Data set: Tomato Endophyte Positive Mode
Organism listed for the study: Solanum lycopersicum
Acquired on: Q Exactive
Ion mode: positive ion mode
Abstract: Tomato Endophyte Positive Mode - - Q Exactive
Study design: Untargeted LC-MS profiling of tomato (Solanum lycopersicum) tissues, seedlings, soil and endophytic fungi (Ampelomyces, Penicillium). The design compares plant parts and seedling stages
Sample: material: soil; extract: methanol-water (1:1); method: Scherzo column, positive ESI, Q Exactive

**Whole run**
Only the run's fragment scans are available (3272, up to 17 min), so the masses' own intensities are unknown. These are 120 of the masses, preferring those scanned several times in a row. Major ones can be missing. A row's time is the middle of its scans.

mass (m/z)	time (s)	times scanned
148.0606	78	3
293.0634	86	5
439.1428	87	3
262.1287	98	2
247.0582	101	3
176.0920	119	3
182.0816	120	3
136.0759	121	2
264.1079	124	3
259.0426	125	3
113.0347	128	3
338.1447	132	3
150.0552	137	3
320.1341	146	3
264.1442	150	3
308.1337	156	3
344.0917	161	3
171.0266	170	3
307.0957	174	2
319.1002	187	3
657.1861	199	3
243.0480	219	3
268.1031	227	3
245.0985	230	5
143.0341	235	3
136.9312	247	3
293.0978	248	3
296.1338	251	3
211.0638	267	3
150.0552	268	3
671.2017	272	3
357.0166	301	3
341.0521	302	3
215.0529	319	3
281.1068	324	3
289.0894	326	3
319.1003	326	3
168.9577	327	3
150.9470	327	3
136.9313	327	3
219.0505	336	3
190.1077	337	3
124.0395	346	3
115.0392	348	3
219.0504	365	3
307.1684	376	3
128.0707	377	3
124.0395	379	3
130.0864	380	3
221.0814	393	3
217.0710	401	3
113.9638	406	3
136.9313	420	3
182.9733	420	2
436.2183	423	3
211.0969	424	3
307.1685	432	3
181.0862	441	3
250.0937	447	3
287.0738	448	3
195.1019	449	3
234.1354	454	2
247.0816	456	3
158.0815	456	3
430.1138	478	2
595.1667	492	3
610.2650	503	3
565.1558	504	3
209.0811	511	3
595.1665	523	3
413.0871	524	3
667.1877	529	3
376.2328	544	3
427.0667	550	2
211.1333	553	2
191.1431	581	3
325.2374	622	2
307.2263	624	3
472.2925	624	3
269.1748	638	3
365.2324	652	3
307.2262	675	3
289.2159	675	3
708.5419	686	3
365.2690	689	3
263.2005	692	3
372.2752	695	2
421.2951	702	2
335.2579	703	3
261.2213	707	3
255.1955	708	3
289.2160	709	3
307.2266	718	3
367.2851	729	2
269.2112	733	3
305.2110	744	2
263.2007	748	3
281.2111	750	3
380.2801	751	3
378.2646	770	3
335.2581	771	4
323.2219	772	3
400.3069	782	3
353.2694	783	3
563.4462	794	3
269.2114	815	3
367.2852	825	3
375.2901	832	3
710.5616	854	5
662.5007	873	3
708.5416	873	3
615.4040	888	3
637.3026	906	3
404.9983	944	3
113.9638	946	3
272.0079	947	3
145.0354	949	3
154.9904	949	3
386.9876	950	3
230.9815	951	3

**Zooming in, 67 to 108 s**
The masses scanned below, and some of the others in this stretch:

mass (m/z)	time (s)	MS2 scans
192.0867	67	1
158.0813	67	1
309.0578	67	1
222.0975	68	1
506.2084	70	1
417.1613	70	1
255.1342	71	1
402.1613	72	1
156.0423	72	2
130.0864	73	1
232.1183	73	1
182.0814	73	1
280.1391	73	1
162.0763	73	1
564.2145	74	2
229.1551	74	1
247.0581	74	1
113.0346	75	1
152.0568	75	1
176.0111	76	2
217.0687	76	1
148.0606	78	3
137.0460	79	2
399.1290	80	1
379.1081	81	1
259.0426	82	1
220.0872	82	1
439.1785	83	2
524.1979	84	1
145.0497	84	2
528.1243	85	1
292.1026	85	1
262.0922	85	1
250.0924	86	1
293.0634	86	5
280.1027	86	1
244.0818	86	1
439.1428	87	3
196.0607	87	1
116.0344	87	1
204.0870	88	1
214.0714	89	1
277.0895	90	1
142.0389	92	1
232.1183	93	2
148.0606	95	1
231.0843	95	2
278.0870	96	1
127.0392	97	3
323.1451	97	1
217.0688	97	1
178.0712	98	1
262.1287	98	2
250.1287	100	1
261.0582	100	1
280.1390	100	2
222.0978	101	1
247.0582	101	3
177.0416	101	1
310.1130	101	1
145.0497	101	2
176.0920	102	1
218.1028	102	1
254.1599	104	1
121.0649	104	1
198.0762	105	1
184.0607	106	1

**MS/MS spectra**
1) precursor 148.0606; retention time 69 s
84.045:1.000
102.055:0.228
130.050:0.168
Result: glutamic acid, NC(CCC(=O)O)C(=O)O; C5H9NO4, [M+H]+. No standard was run. Class: Carboxylic acids and derivatives.
Chance of each structure for C5H9NO4 [M+H]+: glutamic acid, NC(CCC(=O)O)C(=O)O 0.94; not listed 0.06
Peak assignments: 84.045: C4H6NO+ (loss of CH2O2 + H2O); 102.055: C4H8NO2+ (loss of CH2O2); 130.050: C5H8NO3+ (loss of H2O)

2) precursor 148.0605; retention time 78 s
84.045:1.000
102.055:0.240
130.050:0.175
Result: glutamic acid, NC(CCC(=O)O)C(=O)O; C5H9NO4, [M+H]+. No standard was run. Class: Carboxylic acids and derivatives.
Chance of each structure for C5H9NO4 [M+H]+: glutamic acid, NC(CCC(=O)O)C(=O)O 0.94; not listed 0.06
Peak assignments: 84.045: C4H6NO+ (loss of CH2O2 + H2O); 102.055: C4H8NO2+ (loss of CH2O2); 130.050: C5H8NO3+ (loss of H2O)

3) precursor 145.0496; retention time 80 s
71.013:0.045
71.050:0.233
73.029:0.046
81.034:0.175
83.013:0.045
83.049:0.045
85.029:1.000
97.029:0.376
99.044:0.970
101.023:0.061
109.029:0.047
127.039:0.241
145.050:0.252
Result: Composition C6H9O4+; not identified further.
Peak assignments: 71.013: C3H3O2+ (loss of C3H6O2); 71.050: C4H7O+ (loss of C2H2O3); 73.029: C3H5O2+ (loss of C3H4O2); 81.034: C5H5O+ (loss of CH2O2 + H2O); 83.013: C4H3O2+ (loss of C2H6O2); 83.049: C5H7O+ (loss of CH2O3); 85.029: C4H5O2+ (loss of C2H4O2); 97.029: C5H5O2+ (loss of CH4O2); 99.044: C5H7O2+ (loss of CH2O2); 101.023: C4H5O3+ (loss of C2H4O); 109.029: C6H5O2+ (loss of 2 H2O); 127.039: C6H7O3+ (loss of H2O); 145.050: C6H9O4+ (precursor)

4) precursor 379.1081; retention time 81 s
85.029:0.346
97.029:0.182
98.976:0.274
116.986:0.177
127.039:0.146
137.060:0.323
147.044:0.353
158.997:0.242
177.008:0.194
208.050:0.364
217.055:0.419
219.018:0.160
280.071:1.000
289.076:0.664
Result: Probably not a sample metabolite as such: calcium adduct ion, CaC14H26NO6Cl+.

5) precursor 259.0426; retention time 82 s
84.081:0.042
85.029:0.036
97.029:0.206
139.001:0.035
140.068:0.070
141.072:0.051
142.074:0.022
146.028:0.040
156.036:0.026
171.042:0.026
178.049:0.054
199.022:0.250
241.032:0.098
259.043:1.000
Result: Precursor loses H2O to 241.032, C2H4O2 to 199.022. Fragments with one fitting formula: 97.029 C5H5O2+, 85.029 C4H5O2+.

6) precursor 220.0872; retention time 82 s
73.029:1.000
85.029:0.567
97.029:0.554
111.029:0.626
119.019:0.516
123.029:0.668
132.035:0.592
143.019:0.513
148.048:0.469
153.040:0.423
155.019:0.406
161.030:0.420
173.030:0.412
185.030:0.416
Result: No annotation.

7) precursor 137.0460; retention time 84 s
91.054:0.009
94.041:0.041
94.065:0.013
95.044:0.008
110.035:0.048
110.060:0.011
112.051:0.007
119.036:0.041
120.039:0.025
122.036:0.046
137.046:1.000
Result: C5H5N4O+; most likely C5H4N4O as [M+H]+. No structure assigned.
Chance of each structure for C5H4N4O [M+H]+: Hypoxanthine, Oc1ncnc2nc[nH]c12 0.23; Allopurinol, Oc1ncnc2n[nH]cc12 0.13; 2-Hydroxypurine, O=c1ncc2[nH]cnc2[nH]1 0.08; not listed 0.56
Peak assignments: 94.041: C4H4N3+ (loss of HNCO); 110.035: C4H4N3O+ (loss of HCN); 119.036: C5H3N4+ (loss of H2O); 137.046: C5H5N4O+ (precursor)

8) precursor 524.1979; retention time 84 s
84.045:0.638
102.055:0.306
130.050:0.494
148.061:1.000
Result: The ion is best explained as C21H34NO14+.

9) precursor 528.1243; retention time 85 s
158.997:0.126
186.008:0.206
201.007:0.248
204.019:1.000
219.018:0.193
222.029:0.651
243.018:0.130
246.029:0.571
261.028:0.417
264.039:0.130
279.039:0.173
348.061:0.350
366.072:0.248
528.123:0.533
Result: Precursor loses C6H10O5 to 366.072, C6H12O6 to 348.061, C12H20O10 to 204.019. Tentative formulas, best first: C20H28NNaO12P+ 0.28; C15H32NO15P2+ 0.21.

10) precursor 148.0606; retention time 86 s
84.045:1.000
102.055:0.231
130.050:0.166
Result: glutamic acid, NC(CCC(=O)O)C(=O)O; C5H9NO4, [M+H]+. No standard was run. Class: Carboxylic acids and derivatives.
Chance of each structure for C5H9NO4 [M+H]+: glutamic acid, NC(CCC(=O)O)C(=O)O 0.94; not listed 0.06
Peak assignments: 84.045: C4H6NO+ (loss of CH2O2 + H2O); 102.055: C4H8NO2+ (loss of CH2O2); 130.050: C5H8NO3+ (loss of H2O)

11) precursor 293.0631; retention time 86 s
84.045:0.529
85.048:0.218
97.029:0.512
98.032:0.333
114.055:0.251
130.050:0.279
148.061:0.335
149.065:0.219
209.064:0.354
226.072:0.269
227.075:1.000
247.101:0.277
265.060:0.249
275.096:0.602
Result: Fragments with one fitting formula: 148.061 C5H10NO4+, 130.050 C5H8NO3+, 114.055 C5H8NO2+, 97.029 C5H5O2+, 84.045 C4H6NO+. Possible markers: 84.045 (glutamate or glutamine fragment).

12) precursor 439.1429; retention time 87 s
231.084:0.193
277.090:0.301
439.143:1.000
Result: C15H28NaO13+; most likely C15H28O13 as [M+Na]+. No structure assigned.
Peak assignments: 231.084: C8H16NaO6+; 277.090: C9H18NaO8+ (loss of C6H10O5); 439.143: C15H28NaO13+ (precursor)

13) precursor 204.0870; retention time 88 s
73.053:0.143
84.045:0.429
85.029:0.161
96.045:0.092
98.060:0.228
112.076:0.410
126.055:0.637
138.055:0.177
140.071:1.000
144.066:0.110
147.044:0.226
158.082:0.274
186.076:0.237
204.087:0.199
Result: Composition C8H14NO5+; not identified further. Class: Carboxylic acids and derivatives.
Peak assignments: 84.045: C4H6NO+ (loss of C4H8O4); 85.029: C4H5O2+ (loss of C4H9NO3); 96.045: C5H6NO+ (loss of C3H8O4); 98.060: C5H8NO+ (loss of C3H6O4); 112.076: C6H10NO+ (loss of C2H4O4); 126.055: C6H8NO2+ (loss of C2H6O3); 138.055: C7H8NO2+; 140.071: C7H10NO2+ (loss of CH2O2 + H2O); 144.066: C6H10NO3+ (loss of C2H4O2); 158.082: C7H12NO3+ (loss of CH2O2); 186.076: C8H12NO4+ (loss of H2O); 204.087: C8H14NO5+ (precursor)

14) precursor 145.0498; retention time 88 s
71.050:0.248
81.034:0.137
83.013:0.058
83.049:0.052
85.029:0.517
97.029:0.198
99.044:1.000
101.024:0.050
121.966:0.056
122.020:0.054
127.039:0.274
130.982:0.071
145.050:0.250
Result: Composition C6H9O4+; not identified further.
Peak assignments: 71.050: C4H7O+ (loss of C2H2O3); 81.034: C5H5O+ (loss of CH2O2 + H2O); 83.013: C4H3O2+ (loss of C2H6O2); 83.049: C5H7O+ (loss of CH2O3); 85.029: C4H5O2+ (loss of C2H4O2); 97.029: C5H5O2+ (loss of CH4O2); 99.044: C5H7O2+ (loss of CH2O2); 101.024: C4H5O3+ (loss of C2H4O); 127.039: C6H7O3+ (loss of H2O); 145.050: C6H9O4+ (precursor)

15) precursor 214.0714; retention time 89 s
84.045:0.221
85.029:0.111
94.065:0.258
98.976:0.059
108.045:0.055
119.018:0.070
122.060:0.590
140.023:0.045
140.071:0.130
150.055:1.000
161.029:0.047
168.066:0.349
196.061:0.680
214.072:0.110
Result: Composition C9H12NO5+; not identified further. Class: Carboxylic acids and derivatives.
Peak assignments: 84.045: C4H6NO+ (loss of C5H6O4); 85.029: C4H5O2+ (loss of C5H7NO3); 94.065: C6H8N+ (loss of C3H4O5); 108.045: C6H6NO+ (loss of C3H6O4); 122.060: C7H8NO+ (loss of C2H4O4); 140.071: C7H10NO2+ (loss of C2H2O3); 150.055: C8H8NO2+ (loss of CH2O2 + H2O); 168.066: C8H10NO3+ (loss of CH2O2); 196.061: C9H10NO4+ (loss of H2O); 214.072: C9H12NO5+ (precursor)

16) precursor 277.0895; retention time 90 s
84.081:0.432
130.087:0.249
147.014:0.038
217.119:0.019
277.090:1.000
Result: Fragments with one fitting formula: 130.087 C6H12NO2+, 84.081 C5H10N+. Possible markers: 84.081 (lysine or pipecolate immonium).

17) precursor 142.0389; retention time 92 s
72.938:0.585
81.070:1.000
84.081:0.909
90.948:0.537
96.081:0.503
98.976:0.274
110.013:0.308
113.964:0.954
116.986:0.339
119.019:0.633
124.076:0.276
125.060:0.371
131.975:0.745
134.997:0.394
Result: Precursor loses CH4O to 110.013.

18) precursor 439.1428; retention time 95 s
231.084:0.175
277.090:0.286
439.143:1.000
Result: C15H28NaO13+; most likely C15H28O13 as [M+Na]+. No structure assigned.
Peak assignments: 231.084: C8H16NaO6+; 277.090: C9H18NaO8+ (loss of C6H10O5); 439.143: C15H28NaO13+ (precursor)

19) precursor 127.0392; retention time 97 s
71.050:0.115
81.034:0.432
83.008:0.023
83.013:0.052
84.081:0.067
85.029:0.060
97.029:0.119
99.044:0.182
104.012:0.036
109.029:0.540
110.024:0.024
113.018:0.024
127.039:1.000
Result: Precursor loses H2O to 109.029, CO to 99.044, CH2O to 97.029, CH2O2 to 81.034. Fragments with one fitting formula: 109.029 C6H5O2+, 99.044 C5H7O2+, 97.029 C5H5O2+, 85.029 C4H5O2+, 83.013 C4H3O2+, 81.034 C5H5O+, 71.050 C4H7O+.

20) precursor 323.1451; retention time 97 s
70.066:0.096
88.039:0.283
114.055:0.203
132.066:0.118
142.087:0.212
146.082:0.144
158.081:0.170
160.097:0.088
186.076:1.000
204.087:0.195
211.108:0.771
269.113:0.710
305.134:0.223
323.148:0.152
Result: Tentatively avenic acid A, O=C(O)C(O)CCNC(CCNC(CCO)C(=O)O)C(=O)O (C12H22N2O8, [M+H]+). Class: Carboxylic acids and derivatives.
Chance of each structure for C12H22N2O8 [M+H]+: avenic acid A, O=C(O)C(O)CCNC(CCNC(CCO)C(=O)O)C(=O)O 0.51; CC(O)C(NCCC(NCCC(O)C(=O)O)C(=O)O)C(=O)O 0.10; not listed 0.39
Peak assignments: 70.066: C4H8N+; 88.039: C3H6NO2+; 114.055: C5H8NO2+; 132.066: C5H10NO3+ (loss of C7H13NO5); 142.087: C7H12NO2+ (loss of C5H11NO6); 146.082: C6H12NO3+ (loss of C6H11NO5); 158.081: C7H12NO3+ (loss of C5H11NO5); 160.097: C7H14NO3+ (loss of C5H9NO5); 186.076: C8H12NO4+ (loss of C4H11NO4); 204.087: C8H14NO5+ (loss of C4H9NO3); 211.108: C10H15N2O3+; 269.113: C12H17N2O5+ (loss of 3 H2O); 305.134: C12H21N2O7+ (loss of H2O); 323.148: C12H23N2O8+ (precursor)

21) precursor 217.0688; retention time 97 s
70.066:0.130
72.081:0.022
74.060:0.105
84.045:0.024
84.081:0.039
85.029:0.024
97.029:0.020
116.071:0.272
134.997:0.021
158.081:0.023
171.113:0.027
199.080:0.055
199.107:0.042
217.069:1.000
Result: Fragments with one fitting formula: 84.045 C4H6NO+, 74.060 C3H8NO+, 70.066 C4H8N+. Possible markers: 70.066 (proline immonium).

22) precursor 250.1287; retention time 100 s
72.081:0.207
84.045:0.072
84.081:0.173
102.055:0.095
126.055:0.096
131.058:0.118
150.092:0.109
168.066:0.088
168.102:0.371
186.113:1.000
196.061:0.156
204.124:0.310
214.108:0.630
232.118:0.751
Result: C10H20NO6+; most likely C10H19NO6 as [M+H]+. No structure assigned. Class: Carboxylic acids and derivatives.
Chance of each structure for C10H19NO6 [M+H]+: CC(C)C(NCC1(O)OCC(O)C1O)C(=O)O (in silico) 0.14; CC(C)C(NCC(=O)C(O)C(O)CO)C(=O)O 0.13; O=C(O)CCCCNCC1(O)OCC(O)C1O 0.04; not listed 0.69
Peak assignments: 72.081: C4H10N+ (loss of C6H10O6); 84.045: C4H6NO+ (loss of C6H14O5); 84.081: C5H10N+ (loss of C5H10O6); 102.055: C4H8NO2+ (loss of C6H12O4); 126.055: C6H8NO2+; 150.092: C9H12NO+; 168.066: C8H10NO3+; 168.102: C9H14NO2+; 186.113: C9H16NO3+ (loss of CH2O2 + H2O); 204.124: C9H18NO4+ (loss of CH2O2); 214.108: C10H16NO4+ (loss of 2 H2O); 232.118: C10H18NO5+ (loss of H2O)

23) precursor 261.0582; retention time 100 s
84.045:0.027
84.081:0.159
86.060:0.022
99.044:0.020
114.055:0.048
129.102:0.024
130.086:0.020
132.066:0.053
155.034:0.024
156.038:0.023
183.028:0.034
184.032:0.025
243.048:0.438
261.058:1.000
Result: Precursor loses H2O to 243.048. Fragments with one fitting formula: 114.055 C5H8NO2+, 86.060 C4H8NO+, 84.045 C4H6NO+.

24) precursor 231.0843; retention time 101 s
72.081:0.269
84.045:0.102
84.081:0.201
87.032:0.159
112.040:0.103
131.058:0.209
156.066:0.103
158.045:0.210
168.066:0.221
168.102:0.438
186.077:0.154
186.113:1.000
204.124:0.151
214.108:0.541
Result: Fragments with one fitting formula: 158.045 C6H8NO4+, 156.066 C7H10NO3+, 112.040 C5H6NO2+, 84.081 C5H10N+, 84.045 C4H6NO+, 72.081 C4H10N+. Possible markers: 84.081 (lysine or pipecolate immonium).

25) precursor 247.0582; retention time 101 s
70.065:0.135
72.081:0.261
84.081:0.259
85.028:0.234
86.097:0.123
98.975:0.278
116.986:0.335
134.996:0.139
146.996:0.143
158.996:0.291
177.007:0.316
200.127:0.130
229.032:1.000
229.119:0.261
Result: Fragments with one fitting formula: 86.097 C5H12N+, 85.028 C4H5O2+, 84.081 C5H10N+, 72.081 C4H10N+, 70.065 C4H8N+. Possible markers: 84.081 (lysine or pipecolate immonium).

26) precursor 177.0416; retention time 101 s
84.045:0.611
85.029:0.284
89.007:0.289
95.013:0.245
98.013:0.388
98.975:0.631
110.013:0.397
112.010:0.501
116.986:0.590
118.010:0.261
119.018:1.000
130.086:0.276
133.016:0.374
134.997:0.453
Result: Fragments with one fitting formula: 85.029 C4H5O2+, 84.045 C4H6NO+. Possible markers: 84.045 (glutamate or glutamine fragment).

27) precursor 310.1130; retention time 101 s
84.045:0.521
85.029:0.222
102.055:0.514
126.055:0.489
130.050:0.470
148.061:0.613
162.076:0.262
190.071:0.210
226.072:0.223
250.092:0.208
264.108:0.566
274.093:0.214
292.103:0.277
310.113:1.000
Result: C11H20NO9+; most likely C11H19NO9 as [M+H]+. No structure assigned. Class: Carboxylic acids and derivatives.
Chance of each structure for C11H19NO9 [M+H]+: O=CC(NC(CCC(=O)O)C(=O)O)C(O)C(O)C(O)CO 0.11; not listed 0.89
Peak assignments: 84.045: C4H6NO+; 85.029: C4H5O2+; 102.055: C4H8NO2+; 126.055: C6H8NO2+ (loss of C5H12O7); 130.050: C5H8NO3+ (loss of C6H12O6); 148.061: C5H10NO4+ (loss of C6H10O5); 162.076: C6H12NO4+ (loss of C5H8O5); 190.071: C7H12NO5+ (loss of C4H8O4); 226.072: C10H12NO5+; 250.092: C9H16NO7+ (loss of C2H4O2); 264.108: C10H18NO7+ (loss of CH2O2); 274.093: C11H16NO7+ (loss of 2 H2O); 292.103: C11H18NO8+ (loss of H2O); 310.113: C11H20NO9+ (precursor)

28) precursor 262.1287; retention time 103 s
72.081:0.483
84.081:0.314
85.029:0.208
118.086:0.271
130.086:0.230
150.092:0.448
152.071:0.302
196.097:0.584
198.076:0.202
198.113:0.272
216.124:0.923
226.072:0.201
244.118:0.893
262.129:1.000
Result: Composition C11H20NO6+; not identified further. Class: Carboxylic acids and derivatives.
Peak assignments: 72.081: C4H10N+ (loss of C7H10O6); 84.081: C5H10N+ (loss of C6H10O6); 85.029: C4H5O2+ (loss of C7H15NO4); 118.086: C5H12NO2+ (loss of C6H8O4); 130.086: C6H12NO2+ (loss of C5H8O4); 150.092: C9H12NO+; 152.071: C8H10NO2+; 196.097: C10H14NO3+; 198.076: C9H12NO4+; 198.113: C10H16NO3+ (loss of CH2O2 + H2O); 216.124: C10H18NO4+ (loss of CH2O2); 244.118: C11H18NO5+ (loss of H2O); 262.129: C11H20NO6+ (precursor)

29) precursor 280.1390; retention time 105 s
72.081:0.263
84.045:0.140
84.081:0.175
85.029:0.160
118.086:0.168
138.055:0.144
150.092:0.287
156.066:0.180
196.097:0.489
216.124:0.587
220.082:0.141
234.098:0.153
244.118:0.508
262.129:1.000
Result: C11H22NO7+; most likely C11H21NO7 as [M+H]+. No structure assigned. Class: Carboxylic acids and derivatives.
Chance of each structure for C11H21NO7 [M+H]+: CC(C)C(NCC(=O)C(O)C(O)C(O)CO)C(=O)O 0.10; N-(1-Deoxy-1-fructosyl)valine, CC(C)C(NCC1(O)OC(CO)C(O)C1O)C(=O)O 0.08; N-(1-deoxy-fructopyranos-1-yl)-valine betaine, CC(C)C(NCC1(O)OCC(O)C(O)C1O)C(=O)O 0.03; not listed 0.79
Peak assignments: 72.081: C4H10N+; 84.045: C4H6NO+ (loss of C7H16O6); 84.081: C5H10N+ (loss of C6H12O7); 85.029: C4H5O2+ (loss of C7H17NO5); 118.086: C5H12NO2+ (loss of C6H10O5); 138.055: C7H8NO2+; 150.092: C9H12NO+; 196.097: C10H14NO3+; 216.124: C10H18NO4+ (loss of CH2O2 + H2O); 220.082: C8H14NO6+ (loss of C3H8O); 234.098: C9H16NO6+ (loss of C2H6O); 244.118: C11H18NO5+ (loss of 2 H2O); 262.129: C11H20NO6+ (loss of H2O)

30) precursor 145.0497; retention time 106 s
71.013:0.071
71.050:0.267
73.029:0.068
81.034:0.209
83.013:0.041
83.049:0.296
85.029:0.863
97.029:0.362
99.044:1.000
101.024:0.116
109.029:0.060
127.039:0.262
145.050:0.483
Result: Composition C6H9O4+; not identified further.
Peak assignments: 71.013: C3H3O2+ (loss of C3H6O2); 71.050: C4H7O+ (loss of C2H2O3); 73.029: C3H5O2+ (loss of C3H4O2); 81.034: C5H5O+ (loss of CH2O2 + H2O); 83.013: C4H3O2+ (loss of C2H6O2); 83.049: C5H7O+ (loss of CH2O3); 85.029: C4H5O2+ (loss of C2H4O2); 97.029: C5H5O2+ (loss of CH4O2); 99.044: C5H7O2+ (loss of CH2O2); 101.024: C4H5O3+ (loss of C2H4O); 109.029: C6H5O2+ (loss of 2 H2O); 127.039: C6H7O3+ (loss of H2O); 145.050: C6H9O4+ (precursor)

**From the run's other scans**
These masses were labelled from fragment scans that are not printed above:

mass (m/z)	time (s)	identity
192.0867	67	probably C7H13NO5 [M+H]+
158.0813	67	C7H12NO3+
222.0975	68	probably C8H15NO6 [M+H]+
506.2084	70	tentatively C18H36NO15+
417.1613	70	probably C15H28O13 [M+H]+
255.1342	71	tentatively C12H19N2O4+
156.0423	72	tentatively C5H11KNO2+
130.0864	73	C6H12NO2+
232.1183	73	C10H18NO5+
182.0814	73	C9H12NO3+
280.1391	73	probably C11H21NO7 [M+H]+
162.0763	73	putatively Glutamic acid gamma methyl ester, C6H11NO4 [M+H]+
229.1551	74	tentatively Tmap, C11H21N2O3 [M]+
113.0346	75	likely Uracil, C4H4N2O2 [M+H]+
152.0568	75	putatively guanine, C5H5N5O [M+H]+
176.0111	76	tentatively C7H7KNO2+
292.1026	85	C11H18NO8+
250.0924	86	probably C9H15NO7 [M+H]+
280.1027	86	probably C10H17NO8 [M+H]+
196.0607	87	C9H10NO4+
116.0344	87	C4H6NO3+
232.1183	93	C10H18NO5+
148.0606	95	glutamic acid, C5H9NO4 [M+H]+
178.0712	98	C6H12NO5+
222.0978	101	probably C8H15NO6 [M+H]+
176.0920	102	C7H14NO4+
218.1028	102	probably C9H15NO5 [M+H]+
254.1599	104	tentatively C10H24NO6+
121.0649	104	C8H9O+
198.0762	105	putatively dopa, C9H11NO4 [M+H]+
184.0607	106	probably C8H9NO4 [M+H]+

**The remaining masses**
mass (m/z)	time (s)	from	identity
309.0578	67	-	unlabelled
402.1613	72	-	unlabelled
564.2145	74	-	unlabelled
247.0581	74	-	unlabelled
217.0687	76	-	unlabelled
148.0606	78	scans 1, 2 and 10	glutamic acid, C5H9NO4 [M+H]+
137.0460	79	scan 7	probably C5H4N4O [M+H]+
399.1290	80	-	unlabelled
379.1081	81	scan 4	probably a calcium adduct ion
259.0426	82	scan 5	unlabelled
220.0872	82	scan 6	unlabelled
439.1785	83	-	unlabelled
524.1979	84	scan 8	C21H34NO14+
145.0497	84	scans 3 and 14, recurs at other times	C6H9O4+ (perhaps background, or a peak's tail)
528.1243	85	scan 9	unlabelled
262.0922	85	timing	probably [M+H-H2O]+ of the molecule that gives 280.1027 (C10H17NO8)
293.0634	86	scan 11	unlabelled
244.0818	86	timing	probably [M+H-2H2O]+ of the molecule that gives 280.1027 (C10H17NO8)
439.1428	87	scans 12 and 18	probably C15H28O13 [M+Na]+
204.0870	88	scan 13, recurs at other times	C8H14NO5+ (perhaps background, or a peak's tail)
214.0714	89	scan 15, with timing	probably [M+H-2H2O]+ of the molecule that gives 250.0924 (C9H15NO7)
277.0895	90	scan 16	unlabelled
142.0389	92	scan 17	unlabelled
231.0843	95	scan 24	unlabelled
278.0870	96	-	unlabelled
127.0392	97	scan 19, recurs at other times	unlabelled (perhaps background, or a peak's tail)
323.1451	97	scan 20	tentatively avenic acid A, C12H22N2O8 [M+H]+
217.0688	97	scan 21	unlabelled
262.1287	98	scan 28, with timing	probably [M+H-H2O]+ of the molecule that gives 280.1390 (C11H21NO7)
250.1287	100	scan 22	probably C10H19NO6 [M+H]+
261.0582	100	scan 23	unlabelled
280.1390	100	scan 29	probably C11H21NO7 [M+H]+
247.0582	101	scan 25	unlabelled
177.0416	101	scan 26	unlabelled
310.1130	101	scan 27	probably C11H19NO9 [M+H]+
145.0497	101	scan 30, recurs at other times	C6H9O4+ (perhaps background, or a peak's tail)

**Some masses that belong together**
- At 86 s, 2 masses probably come from one molecule, C9H15NO7: 250.0924 [M+H]+ and 214.0714 [M+H-2H2O]+.
- At 86 s, 3 masses probably come from one molecule, C10H17NO8: 280.1027 [M+H]+, 262.0922 [M+H-H2O]+ and 244.0818 [M+H-2H2O]+.
- At 100 s, 2 masses probably come from one molecule, C11H21NO7: 280.1390 [M+H]+ and 262.1287 [M+H-H2O]+.